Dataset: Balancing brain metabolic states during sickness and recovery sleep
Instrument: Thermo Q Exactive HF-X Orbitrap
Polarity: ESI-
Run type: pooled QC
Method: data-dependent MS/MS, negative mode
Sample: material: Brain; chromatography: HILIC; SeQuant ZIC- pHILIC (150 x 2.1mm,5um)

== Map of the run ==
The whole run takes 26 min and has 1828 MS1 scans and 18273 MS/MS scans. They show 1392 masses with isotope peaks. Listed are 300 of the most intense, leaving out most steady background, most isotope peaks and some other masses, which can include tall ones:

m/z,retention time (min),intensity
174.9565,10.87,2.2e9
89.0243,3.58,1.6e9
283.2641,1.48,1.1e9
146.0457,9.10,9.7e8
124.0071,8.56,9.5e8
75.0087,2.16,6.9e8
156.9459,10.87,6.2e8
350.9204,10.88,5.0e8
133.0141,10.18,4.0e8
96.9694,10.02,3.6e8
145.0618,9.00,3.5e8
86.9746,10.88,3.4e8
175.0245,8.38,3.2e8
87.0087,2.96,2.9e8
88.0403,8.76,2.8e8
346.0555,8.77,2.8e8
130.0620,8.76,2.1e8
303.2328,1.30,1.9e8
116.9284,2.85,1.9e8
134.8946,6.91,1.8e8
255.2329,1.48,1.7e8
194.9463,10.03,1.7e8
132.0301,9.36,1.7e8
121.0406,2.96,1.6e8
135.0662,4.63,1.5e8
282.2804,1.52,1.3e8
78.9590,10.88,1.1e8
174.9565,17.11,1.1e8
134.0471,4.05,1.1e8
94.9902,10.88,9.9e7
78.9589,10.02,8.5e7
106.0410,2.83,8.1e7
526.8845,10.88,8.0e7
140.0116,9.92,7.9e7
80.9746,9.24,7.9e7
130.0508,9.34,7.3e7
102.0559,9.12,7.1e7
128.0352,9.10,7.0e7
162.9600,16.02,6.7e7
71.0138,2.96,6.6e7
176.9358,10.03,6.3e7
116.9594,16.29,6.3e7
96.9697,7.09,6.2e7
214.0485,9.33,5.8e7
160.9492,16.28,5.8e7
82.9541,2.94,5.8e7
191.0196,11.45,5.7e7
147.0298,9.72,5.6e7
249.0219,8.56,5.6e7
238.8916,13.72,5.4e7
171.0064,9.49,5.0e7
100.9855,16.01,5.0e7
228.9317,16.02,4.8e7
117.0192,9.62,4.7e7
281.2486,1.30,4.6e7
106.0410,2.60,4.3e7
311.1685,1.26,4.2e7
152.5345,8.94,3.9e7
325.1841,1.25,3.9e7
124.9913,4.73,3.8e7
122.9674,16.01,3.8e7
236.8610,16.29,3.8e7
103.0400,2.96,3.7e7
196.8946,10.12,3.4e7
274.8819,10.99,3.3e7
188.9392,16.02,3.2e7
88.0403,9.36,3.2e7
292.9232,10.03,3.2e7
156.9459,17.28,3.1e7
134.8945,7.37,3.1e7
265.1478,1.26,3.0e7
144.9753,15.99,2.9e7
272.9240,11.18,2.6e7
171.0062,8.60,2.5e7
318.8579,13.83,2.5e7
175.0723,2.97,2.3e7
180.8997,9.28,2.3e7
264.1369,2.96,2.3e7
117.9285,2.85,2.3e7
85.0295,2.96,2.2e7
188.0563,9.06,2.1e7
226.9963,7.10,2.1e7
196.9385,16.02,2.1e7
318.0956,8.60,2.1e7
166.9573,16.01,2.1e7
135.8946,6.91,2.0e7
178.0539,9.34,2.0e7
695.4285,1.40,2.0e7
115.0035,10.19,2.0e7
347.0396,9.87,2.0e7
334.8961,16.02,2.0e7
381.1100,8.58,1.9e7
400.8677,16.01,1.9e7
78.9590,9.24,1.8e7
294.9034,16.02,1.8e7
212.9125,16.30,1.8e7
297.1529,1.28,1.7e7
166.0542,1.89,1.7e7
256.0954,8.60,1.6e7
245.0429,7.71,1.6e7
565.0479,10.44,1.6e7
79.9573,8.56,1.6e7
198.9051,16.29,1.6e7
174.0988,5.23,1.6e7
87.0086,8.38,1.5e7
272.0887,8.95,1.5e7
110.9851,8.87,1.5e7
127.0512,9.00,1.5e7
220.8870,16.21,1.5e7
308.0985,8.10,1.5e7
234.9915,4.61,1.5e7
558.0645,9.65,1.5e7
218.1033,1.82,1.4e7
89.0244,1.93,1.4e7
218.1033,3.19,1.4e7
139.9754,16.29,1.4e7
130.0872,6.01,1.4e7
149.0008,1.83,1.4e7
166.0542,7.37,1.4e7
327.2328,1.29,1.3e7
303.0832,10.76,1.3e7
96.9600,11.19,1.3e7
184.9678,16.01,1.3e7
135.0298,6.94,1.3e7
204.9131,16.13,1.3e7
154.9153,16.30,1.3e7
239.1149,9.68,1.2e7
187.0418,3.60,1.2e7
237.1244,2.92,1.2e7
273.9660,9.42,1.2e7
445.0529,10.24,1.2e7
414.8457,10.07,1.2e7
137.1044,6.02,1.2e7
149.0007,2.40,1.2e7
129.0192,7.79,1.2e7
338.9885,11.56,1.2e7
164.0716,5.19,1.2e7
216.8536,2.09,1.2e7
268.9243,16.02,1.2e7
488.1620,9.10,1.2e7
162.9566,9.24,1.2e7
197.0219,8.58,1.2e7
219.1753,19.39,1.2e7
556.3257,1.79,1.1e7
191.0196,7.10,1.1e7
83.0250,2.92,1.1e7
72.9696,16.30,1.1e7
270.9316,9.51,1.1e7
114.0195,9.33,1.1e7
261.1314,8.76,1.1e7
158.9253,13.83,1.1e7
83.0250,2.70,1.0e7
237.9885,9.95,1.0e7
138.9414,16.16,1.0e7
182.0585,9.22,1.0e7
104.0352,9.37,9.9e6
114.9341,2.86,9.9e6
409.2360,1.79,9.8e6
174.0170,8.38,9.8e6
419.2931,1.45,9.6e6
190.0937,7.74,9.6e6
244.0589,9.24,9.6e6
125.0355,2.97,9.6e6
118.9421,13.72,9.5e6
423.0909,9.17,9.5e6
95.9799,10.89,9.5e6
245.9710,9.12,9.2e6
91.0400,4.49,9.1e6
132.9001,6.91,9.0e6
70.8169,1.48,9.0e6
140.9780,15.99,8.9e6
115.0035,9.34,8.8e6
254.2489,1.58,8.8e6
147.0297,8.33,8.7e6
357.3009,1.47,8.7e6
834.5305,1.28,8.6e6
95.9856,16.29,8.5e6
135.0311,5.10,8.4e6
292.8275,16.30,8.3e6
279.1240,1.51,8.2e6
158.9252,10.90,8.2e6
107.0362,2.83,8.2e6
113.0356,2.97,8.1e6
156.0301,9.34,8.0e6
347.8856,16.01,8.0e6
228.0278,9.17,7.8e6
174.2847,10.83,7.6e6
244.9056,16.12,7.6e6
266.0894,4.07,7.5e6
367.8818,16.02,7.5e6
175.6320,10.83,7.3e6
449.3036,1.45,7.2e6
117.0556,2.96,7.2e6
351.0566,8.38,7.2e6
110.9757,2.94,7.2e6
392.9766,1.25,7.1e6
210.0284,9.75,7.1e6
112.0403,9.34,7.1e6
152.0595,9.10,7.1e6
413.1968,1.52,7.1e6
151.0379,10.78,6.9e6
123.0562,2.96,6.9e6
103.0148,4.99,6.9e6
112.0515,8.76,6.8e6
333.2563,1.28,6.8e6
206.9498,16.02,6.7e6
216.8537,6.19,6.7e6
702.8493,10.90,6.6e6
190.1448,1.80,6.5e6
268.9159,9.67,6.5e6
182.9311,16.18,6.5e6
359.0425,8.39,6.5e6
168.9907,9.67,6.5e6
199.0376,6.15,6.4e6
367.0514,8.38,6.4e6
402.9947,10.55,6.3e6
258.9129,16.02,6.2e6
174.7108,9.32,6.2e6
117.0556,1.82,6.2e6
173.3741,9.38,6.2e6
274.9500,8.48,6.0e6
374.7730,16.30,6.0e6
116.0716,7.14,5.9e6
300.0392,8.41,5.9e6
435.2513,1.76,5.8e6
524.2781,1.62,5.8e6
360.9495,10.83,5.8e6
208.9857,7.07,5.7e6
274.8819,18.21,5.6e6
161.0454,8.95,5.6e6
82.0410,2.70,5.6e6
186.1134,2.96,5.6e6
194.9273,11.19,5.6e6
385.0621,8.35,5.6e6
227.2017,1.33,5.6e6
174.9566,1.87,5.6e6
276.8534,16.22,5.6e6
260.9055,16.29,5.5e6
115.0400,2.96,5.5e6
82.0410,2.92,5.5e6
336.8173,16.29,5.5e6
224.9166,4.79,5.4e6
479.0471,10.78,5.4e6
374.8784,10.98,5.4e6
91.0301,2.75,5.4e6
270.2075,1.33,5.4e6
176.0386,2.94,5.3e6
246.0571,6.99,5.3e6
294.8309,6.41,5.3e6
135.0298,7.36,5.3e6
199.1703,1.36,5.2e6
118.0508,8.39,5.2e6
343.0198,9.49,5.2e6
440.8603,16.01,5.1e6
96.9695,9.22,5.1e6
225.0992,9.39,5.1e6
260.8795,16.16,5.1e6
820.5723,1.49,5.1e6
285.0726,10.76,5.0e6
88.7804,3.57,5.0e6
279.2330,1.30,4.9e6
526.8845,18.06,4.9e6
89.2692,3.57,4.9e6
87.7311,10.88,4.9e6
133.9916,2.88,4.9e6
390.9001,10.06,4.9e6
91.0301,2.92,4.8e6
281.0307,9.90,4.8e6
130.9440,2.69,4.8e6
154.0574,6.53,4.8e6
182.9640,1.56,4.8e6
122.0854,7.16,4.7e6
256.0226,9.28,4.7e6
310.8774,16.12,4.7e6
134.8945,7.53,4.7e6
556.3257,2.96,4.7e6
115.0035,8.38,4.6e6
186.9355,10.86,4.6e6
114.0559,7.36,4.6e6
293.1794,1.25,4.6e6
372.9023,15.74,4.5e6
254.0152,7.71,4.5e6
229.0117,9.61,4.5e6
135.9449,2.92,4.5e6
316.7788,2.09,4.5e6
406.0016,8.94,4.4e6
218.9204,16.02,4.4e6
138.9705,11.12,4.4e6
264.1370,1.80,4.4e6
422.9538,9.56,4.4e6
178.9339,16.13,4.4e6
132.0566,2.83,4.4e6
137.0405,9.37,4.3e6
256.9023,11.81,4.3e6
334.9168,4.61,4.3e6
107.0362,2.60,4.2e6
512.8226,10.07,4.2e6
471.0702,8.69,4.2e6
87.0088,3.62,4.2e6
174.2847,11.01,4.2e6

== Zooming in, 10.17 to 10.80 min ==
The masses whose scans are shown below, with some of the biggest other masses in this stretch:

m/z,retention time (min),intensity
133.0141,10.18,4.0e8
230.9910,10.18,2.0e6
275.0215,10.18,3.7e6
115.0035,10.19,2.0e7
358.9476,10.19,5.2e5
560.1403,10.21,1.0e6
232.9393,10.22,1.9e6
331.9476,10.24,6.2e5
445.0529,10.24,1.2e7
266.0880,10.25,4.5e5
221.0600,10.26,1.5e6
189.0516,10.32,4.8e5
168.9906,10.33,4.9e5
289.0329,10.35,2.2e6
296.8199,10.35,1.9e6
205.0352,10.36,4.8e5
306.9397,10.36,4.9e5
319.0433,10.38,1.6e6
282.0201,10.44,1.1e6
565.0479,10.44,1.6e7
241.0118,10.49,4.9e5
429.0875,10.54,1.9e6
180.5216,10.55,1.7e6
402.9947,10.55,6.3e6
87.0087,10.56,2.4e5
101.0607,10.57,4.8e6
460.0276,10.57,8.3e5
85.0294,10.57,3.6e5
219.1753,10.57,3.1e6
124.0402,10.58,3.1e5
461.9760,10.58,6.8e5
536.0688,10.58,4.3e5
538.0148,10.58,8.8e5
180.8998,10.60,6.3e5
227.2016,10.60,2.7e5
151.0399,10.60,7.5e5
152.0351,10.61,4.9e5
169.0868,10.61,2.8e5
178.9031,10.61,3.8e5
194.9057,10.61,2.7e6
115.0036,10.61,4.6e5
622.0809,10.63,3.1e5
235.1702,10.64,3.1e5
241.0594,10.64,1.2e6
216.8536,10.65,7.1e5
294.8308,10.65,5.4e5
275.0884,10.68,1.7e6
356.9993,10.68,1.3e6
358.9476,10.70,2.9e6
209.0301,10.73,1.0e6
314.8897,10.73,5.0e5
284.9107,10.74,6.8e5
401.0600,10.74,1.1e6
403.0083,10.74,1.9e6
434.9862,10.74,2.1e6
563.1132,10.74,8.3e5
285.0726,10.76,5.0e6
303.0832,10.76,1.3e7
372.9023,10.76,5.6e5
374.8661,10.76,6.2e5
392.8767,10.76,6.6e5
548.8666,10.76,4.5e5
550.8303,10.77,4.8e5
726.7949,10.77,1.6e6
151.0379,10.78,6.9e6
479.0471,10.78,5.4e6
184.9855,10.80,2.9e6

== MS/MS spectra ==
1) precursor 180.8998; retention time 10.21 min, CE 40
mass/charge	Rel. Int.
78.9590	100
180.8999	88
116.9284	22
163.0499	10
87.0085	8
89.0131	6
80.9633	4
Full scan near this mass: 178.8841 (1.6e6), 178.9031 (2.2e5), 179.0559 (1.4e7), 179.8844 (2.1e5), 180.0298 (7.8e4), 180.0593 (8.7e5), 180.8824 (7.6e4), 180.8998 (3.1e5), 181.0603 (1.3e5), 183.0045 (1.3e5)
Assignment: Likely inorganic or metal-containing ion. Confidence 0.80.

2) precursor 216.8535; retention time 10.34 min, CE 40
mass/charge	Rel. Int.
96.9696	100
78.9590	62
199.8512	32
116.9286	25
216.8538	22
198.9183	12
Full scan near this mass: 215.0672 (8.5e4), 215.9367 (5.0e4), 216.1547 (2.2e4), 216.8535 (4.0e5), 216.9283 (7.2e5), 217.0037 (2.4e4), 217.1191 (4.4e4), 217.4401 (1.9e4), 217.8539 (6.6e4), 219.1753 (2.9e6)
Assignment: Likely inorganic or metal-containing ion. Confidence 0.80. The spectrum may be mixed.

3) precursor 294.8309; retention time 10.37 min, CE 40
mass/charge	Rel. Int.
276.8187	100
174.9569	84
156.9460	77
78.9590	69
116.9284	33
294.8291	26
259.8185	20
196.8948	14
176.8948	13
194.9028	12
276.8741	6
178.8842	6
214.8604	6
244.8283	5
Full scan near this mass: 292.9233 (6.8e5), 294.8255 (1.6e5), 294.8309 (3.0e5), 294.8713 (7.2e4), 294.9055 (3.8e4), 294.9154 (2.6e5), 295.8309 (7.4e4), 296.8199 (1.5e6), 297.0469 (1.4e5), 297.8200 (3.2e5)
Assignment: Likely inorganic or metal-containing ion. Confidence 0.80. The spectrum may be mixed.

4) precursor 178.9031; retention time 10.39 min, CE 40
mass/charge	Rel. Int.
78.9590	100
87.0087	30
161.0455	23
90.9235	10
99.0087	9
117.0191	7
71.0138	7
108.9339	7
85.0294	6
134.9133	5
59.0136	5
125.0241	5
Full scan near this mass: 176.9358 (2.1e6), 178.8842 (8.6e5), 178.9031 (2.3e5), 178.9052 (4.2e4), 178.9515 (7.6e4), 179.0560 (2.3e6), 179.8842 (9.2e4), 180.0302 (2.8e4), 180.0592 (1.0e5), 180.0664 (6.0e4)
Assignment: Unknown. The spectrum may be mixed.

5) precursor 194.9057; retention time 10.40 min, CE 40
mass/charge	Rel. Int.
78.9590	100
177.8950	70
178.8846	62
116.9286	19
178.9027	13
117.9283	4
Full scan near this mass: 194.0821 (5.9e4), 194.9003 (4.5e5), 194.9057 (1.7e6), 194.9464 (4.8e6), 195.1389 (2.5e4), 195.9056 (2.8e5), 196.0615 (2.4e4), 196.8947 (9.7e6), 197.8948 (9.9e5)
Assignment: Likely inorganic or metal-containing ion. Confidence 0.80. The spectrum may be mixed.

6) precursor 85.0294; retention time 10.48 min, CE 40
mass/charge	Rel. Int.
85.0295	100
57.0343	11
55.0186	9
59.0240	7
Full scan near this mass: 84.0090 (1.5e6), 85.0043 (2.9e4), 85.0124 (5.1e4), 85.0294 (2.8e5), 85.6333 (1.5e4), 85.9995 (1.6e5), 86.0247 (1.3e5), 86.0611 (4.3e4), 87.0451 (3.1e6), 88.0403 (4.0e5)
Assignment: C4H5O2-; most likely C4H6O2 as [M-H]-. No structure assigned. Confidence 0.93.
Structure candidates for C4H6O2 [M-H]-, most likely first:
Methacrylic acid, C=C(C)C(=O)O 0.24
cyclobut-2-ene-1,2-diol, OC1=CCC1O 0.10
Cyclopropane carboxylic acid, O=C(O)C1CC1 0.08
other 0.58
Peak formulas, by exact mass:
85.0295 precursor
57.0343 C3H5O- (CO lost)
55.0186 C3H3O- (CH2O lost)

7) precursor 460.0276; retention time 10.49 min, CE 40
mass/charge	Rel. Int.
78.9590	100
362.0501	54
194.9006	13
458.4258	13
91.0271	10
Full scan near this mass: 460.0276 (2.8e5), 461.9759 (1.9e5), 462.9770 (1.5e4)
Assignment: Ranked ion formulas (unconfirmed): C17H20BrClN3O5- 0.12. Losses from the precursor: H3PO4 to 362.0501.

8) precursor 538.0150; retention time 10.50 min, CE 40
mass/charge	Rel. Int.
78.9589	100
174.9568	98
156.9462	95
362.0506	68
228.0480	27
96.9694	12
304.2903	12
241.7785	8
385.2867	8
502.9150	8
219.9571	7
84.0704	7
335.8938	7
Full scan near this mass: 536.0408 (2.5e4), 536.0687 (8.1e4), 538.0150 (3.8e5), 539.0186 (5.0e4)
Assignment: Tentative composition C11H19N5O14P3-. Confidence 0.57.
Peak formulas, by exact mass:
362.0506 C10H13N5O8P- (CH6O6P2 lost)
228.0480 C4H10N3O8-
174.9568 CH5O6P2-
156.9462 CH3O5P2-
96.9694 H2O4P-
78.9589 O3P-

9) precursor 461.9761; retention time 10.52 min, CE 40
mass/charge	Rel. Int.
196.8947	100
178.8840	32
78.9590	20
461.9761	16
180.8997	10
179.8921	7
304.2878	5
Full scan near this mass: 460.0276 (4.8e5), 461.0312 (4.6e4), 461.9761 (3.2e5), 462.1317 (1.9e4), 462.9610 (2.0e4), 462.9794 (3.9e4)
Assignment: Likely inorganic or metal-containing ion. Confidence 0.80.

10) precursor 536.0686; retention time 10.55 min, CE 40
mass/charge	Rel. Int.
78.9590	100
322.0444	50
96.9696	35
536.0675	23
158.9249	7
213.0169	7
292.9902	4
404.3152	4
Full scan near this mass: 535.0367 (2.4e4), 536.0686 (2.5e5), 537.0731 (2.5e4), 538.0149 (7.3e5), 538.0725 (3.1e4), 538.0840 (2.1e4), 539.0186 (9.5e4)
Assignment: Level 4: C14H25N3O15P2 | [M-H]-.
Peak formulas, by exact mass:
536.0675 precursor
322.0444 C9H13N3O8P-
292.9902 C7H5N2O11-
213.0169 C5H10O7P-
96.9696 H2O4P-
78.9590 O3P-

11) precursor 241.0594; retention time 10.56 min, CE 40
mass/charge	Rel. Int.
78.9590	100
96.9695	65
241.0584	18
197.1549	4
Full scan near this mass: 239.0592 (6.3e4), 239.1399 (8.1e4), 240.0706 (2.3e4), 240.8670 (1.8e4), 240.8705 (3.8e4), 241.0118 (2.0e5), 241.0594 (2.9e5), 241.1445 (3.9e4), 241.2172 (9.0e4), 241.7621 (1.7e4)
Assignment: C6H14N2O6P-; most likely C6H15N2O6P as [M-H]-. No structure assigned. Confidence 0.99.
Structure candidates for C6H15N2O6P [M-H]-, most likely first:
5-phosphonooxy-lysine, NCC(CCC(N)C(=O)O)OP(=O)(O)O 0.08
NCCCNC(COP(=O)(O)O)C(=O)O (in silico) 0.03
other 0.89
Peak formulas, by exact mass:
241.0584 precursor
96.9695 H2O4P- (C6H12N2O2 lost)
78.9590 O3P- (C6H14N2O3 lost)

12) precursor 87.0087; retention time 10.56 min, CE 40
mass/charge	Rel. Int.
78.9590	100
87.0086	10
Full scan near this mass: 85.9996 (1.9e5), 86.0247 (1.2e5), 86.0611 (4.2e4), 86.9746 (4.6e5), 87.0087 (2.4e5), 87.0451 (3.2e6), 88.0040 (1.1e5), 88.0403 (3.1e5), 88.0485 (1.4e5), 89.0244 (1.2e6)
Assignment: Ion formula C3H3O3-; adduct and structure open. Possibly formed in the source. The spectrum may be mixed.

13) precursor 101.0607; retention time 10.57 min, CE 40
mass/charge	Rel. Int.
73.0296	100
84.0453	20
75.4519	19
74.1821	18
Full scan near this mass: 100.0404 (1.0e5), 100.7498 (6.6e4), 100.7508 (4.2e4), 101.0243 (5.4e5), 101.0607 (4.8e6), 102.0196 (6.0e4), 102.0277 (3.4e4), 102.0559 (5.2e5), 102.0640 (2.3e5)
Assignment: Tentative composition C5H9O2-. Possibly formed in the source. Confidence 0.78.
Peak formulas, by exact mass:
73.0296 C3H5O2- (C2H4 lost)

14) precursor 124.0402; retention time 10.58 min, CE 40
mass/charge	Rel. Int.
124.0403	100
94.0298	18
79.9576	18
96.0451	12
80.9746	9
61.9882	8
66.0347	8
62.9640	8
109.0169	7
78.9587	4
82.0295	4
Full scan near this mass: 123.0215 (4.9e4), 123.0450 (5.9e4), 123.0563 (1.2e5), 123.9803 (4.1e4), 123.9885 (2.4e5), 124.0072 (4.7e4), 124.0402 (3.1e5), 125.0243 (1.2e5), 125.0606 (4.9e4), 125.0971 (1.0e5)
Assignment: Ion formula C6H6NO2-; adduct and structure open. Confidence 0.99.
Peak formulas, by exact mass:
124.0403 precursor
109.0169 C5H3NO2-•
96.0451 C5H6NO- (CO lost)
94.0298 C5H4NO- (CH2O lost)
82.0295 C4H4NO- (C2H2O lost)
66.0347 C4H4N- (C2H2O2 lost)

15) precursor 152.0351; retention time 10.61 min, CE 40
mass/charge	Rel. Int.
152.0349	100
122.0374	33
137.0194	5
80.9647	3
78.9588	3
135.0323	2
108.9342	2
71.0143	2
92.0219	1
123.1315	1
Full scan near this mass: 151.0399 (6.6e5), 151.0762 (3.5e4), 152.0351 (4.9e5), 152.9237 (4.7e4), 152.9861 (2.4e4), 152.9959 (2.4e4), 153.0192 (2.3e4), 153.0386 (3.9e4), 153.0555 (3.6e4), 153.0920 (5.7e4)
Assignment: C7H6NO3-; most likely C7H7NO3 as [M-H]-. No structure assigned.

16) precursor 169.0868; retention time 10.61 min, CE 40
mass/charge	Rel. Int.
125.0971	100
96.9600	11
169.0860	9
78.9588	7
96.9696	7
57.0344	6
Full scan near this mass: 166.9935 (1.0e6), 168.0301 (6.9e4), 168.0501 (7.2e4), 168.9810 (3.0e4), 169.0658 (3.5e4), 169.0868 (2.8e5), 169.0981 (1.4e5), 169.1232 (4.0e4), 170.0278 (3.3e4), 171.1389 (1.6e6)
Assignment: C9H13O3-; most likely C9H14O3 as [M-H]-. No structure assigned. Confidence 0.92.
Peak formulas, by exact mass:
169.0860 precursor
125.0971 C8H13O- (CO2 lost)
57.0344 C3H5O- (C6H8O2 lost)

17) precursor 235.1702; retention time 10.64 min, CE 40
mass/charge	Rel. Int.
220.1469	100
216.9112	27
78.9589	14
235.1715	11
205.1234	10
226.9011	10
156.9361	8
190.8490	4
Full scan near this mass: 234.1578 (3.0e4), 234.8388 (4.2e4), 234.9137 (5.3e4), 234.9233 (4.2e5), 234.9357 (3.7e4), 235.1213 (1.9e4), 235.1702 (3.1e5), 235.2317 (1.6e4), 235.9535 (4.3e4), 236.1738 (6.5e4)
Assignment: Ranked ion formulas (unconfirmed): C15H23O2- 0.70. The first would be C15H24O2 as [M-H]-. The spectrum may be mixed.

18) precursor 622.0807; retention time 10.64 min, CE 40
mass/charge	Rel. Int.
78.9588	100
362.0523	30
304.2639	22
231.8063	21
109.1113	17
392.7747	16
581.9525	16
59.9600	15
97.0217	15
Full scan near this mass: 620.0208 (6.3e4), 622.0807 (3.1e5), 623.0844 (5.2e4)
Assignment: Unknown.

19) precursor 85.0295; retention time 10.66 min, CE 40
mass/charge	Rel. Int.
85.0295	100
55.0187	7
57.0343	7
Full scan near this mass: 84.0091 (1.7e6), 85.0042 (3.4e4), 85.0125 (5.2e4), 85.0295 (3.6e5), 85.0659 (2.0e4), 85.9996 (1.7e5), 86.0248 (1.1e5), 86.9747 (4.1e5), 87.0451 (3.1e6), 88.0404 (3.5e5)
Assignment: C4H5O2-; most likely C4H6O2 as [M-H]-. No structure assigned. Confidence 0.99.
Structure candidates for C4H6O2 [M-H]-, most likely first:
Methacrylic acid, C=C(C)C(=O)O 0.09
1,4-Butynediol, OCC#CCO 0.09
Crotonic acid, CC=CC(=O)O 0.09
buta-2,3-diene-1,2-diol, C=C=C(O)CO 0.07
Cyclopropane carboxylic acid, O=C(O)C1CC1 0.05
other 0.61
Peak formulas, by exact mass:
85.0295 precursor
57.0343 C3H5O- (CO lost)
55.0187 C3H3O- (CH2O lost)

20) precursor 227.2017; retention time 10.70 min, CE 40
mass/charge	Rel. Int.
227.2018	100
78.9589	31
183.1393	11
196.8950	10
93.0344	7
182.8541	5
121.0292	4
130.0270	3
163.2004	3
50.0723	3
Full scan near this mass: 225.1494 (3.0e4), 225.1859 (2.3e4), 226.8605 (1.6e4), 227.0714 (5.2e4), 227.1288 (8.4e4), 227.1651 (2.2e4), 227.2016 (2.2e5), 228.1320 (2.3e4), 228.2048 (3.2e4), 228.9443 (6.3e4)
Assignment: Tentative composition C14H27O2-.

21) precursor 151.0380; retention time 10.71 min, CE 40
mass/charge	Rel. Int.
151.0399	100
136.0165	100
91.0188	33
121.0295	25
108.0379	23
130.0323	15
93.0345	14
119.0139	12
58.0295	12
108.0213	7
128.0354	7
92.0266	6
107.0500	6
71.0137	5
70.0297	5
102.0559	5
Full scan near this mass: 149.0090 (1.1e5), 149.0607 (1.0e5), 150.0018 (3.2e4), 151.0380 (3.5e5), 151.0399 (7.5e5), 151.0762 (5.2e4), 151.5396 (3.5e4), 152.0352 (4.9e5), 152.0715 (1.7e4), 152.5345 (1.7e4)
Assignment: Likely multiply charged ion. This ion alone may not settle the call. Confidence 0.90.

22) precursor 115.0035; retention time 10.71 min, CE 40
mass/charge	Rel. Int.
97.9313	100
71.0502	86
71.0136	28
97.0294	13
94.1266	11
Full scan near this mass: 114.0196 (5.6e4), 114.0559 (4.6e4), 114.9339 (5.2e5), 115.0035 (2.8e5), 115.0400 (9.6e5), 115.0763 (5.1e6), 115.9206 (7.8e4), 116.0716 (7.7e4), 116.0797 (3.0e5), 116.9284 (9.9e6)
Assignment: Ion formula C4H3O4-; adduct and structure open. The spectrum may be mixed.

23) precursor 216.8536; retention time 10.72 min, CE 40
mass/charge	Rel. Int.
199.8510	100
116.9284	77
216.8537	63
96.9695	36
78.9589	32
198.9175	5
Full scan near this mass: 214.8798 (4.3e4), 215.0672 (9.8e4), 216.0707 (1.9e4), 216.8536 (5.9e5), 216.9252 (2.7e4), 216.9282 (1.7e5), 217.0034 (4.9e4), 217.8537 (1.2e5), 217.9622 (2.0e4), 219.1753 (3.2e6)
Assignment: Likely inorganic or metal-containing ion. Confidence 0.80.

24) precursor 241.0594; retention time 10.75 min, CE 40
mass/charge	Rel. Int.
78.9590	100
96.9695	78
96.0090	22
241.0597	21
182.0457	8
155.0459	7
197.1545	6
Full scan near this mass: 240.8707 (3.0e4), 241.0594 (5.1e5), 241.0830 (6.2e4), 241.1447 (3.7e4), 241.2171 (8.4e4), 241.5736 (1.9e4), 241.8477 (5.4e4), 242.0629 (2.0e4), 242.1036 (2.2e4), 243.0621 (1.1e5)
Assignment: C6H14N2O6P-; most likely C6H15N2O6P as [M-H]-. No structure assigned. Confidence 0.99.
Structure candidates for C6H15N2O6P [M-H]-, most likely first:
5-phosphonooxy-lysine, NCC(CCC(N)C(=O)O)OP(=O)(O)O 0.08
NCCCNC(COP(=O)(O)O)C(=O)O (in silico) 0.03
other 0.89
Peak formulas, by exact mass:
241.0597 precursor
155.0459 C6H7N2O3-
96.9695 H2O4P- (C6H12N2O2 lost)
96.0090 C4H2NO2-
78.9590 O3P- (C6H14N2O3 lost)

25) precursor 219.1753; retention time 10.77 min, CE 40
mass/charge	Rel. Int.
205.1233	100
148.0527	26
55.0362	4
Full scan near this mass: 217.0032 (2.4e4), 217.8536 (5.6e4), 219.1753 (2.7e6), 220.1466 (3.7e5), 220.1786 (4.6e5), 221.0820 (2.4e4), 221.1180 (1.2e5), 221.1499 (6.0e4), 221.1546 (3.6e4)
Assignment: Tentative composition C15H23O-. Much of the strong signal is not assigned to this ion.

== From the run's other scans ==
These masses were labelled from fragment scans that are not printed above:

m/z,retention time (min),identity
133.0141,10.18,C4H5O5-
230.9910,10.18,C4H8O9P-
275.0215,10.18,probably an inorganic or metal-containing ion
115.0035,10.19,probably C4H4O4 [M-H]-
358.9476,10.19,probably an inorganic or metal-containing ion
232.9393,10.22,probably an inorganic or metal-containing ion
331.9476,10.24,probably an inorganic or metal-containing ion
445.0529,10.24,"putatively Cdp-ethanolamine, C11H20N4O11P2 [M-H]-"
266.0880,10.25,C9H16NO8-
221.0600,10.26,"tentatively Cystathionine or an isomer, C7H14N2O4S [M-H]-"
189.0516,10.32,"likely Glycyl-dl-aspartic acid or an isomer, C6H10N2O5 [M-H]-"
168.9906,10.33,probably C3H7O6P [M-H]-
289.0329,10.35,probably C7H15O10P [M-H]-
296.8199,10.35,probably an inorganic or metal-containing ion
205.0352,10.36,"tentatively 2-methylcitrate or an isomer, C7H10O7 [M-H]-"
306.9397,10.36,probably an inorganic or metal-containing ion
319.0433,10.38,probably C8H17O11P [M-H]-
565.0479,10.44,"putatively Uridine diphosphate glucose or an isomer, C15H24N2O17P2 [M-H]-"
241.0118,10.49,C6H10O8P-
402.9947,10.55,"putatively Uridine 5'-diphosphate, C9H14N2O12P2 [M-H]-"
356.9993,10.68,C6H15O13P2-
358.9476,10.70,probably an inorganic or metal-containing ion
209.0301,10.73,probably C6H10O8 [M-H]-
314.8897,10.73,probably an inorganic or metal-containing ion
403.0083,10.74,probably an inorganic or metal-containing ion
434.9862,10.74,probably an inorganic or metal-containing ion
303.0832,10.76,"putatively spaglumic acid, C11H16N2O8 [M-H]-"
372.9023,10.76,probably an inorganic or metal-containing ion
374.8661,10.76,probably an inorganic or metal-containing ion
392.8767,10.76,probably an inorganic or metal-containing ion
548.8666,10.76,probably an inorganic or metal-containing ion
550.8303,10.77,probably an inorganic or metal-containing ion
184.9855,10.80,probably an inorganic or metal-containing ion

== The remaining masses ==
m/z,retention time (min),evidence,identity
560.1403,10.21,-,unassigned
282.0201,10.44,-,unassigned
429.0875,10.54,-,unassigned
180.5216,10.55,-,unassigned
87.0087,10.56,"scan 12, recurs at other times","probably C3H3O3- (the spectrum may be mixed) (perhaps background, or a peak's tail)"
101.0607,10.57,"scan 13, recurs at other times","tentatively C5H9O2- (perhaps background, or a peak's tail)"
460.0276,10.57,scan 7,unassigned
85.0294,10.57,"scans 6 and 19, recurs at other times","probably C4H6O2 [M-H]- (perhaps background, or a peak's tail)"
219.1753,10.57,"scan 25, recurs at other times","tentatively C15H23O- (the spectrum may be mixed) (perhaps background, or a peak's tail)"
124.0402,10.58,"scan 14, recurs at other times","C6H6NO2- (perhaps background, or a peak's tail)"
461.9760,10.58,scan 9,probably an inorganic or metal-containing ion
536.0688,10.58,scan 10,probably C14H25N3O15P2 [M-H]-
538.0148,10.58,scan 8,tentatively C11H19N5O14P3-
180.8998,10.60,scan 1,probably an inorganic or metal-containing ion
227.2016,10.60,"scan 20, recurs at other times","tentatively C14H27O2- (perhaps background, or a peak's tail)"
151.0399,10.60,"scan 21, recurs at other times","probably a multiply charged ion (perhaps background, or a peak's tail)"
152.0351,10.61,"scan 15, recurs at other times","probably C7H7NO3 [M-H]- (perhaps background, or a peak's tail)"
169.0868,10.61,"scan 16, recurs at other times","probably C9H14O3 [M-H]- (perhaps background, or a peak's tail)"
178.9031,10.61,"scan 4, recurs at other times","unassigned (perhaps background, or a peak's tail)"
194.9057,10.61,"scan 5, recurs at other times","probably an inorganic or metal-containing ion (perhaps background, or a peak's tail)"
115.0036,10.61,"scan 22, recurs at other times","probably C4H3O4- (the spectrum may be mixed) (perhaps background, or a peak's tail)"
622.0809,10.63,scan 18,unassigned
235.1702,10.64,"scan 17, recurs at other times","unassigned (perhaps background, or a peak's tail)"
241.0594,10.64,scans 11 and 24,probably C6H15N2O6P [M-H]-
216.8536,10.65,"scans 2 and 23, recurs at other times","probably an inorganic or metal-containing ion (perhaps background, or a peak's tail)"
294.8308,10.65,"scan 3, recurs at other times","probably an inorganic or metal-containing ion (perhaps background, or a peak's tail)"
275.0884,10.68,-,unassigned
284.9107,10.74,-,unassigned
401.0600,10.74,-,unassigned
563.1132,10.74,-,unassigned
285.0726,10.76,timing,probably [M-H-H2O]- of the molecule that gives 303.0832 (putatively spaglumic acid)
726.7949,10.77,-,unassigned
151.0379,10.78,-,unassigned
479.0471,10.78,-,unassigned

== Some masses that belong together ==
- At 10.76 min, 2 masses probably come from one molecule, putatively spaglumic acid (C11H16N2O8): 303.0832 [M-H]- and 285.0726 [M-H-H2O]-.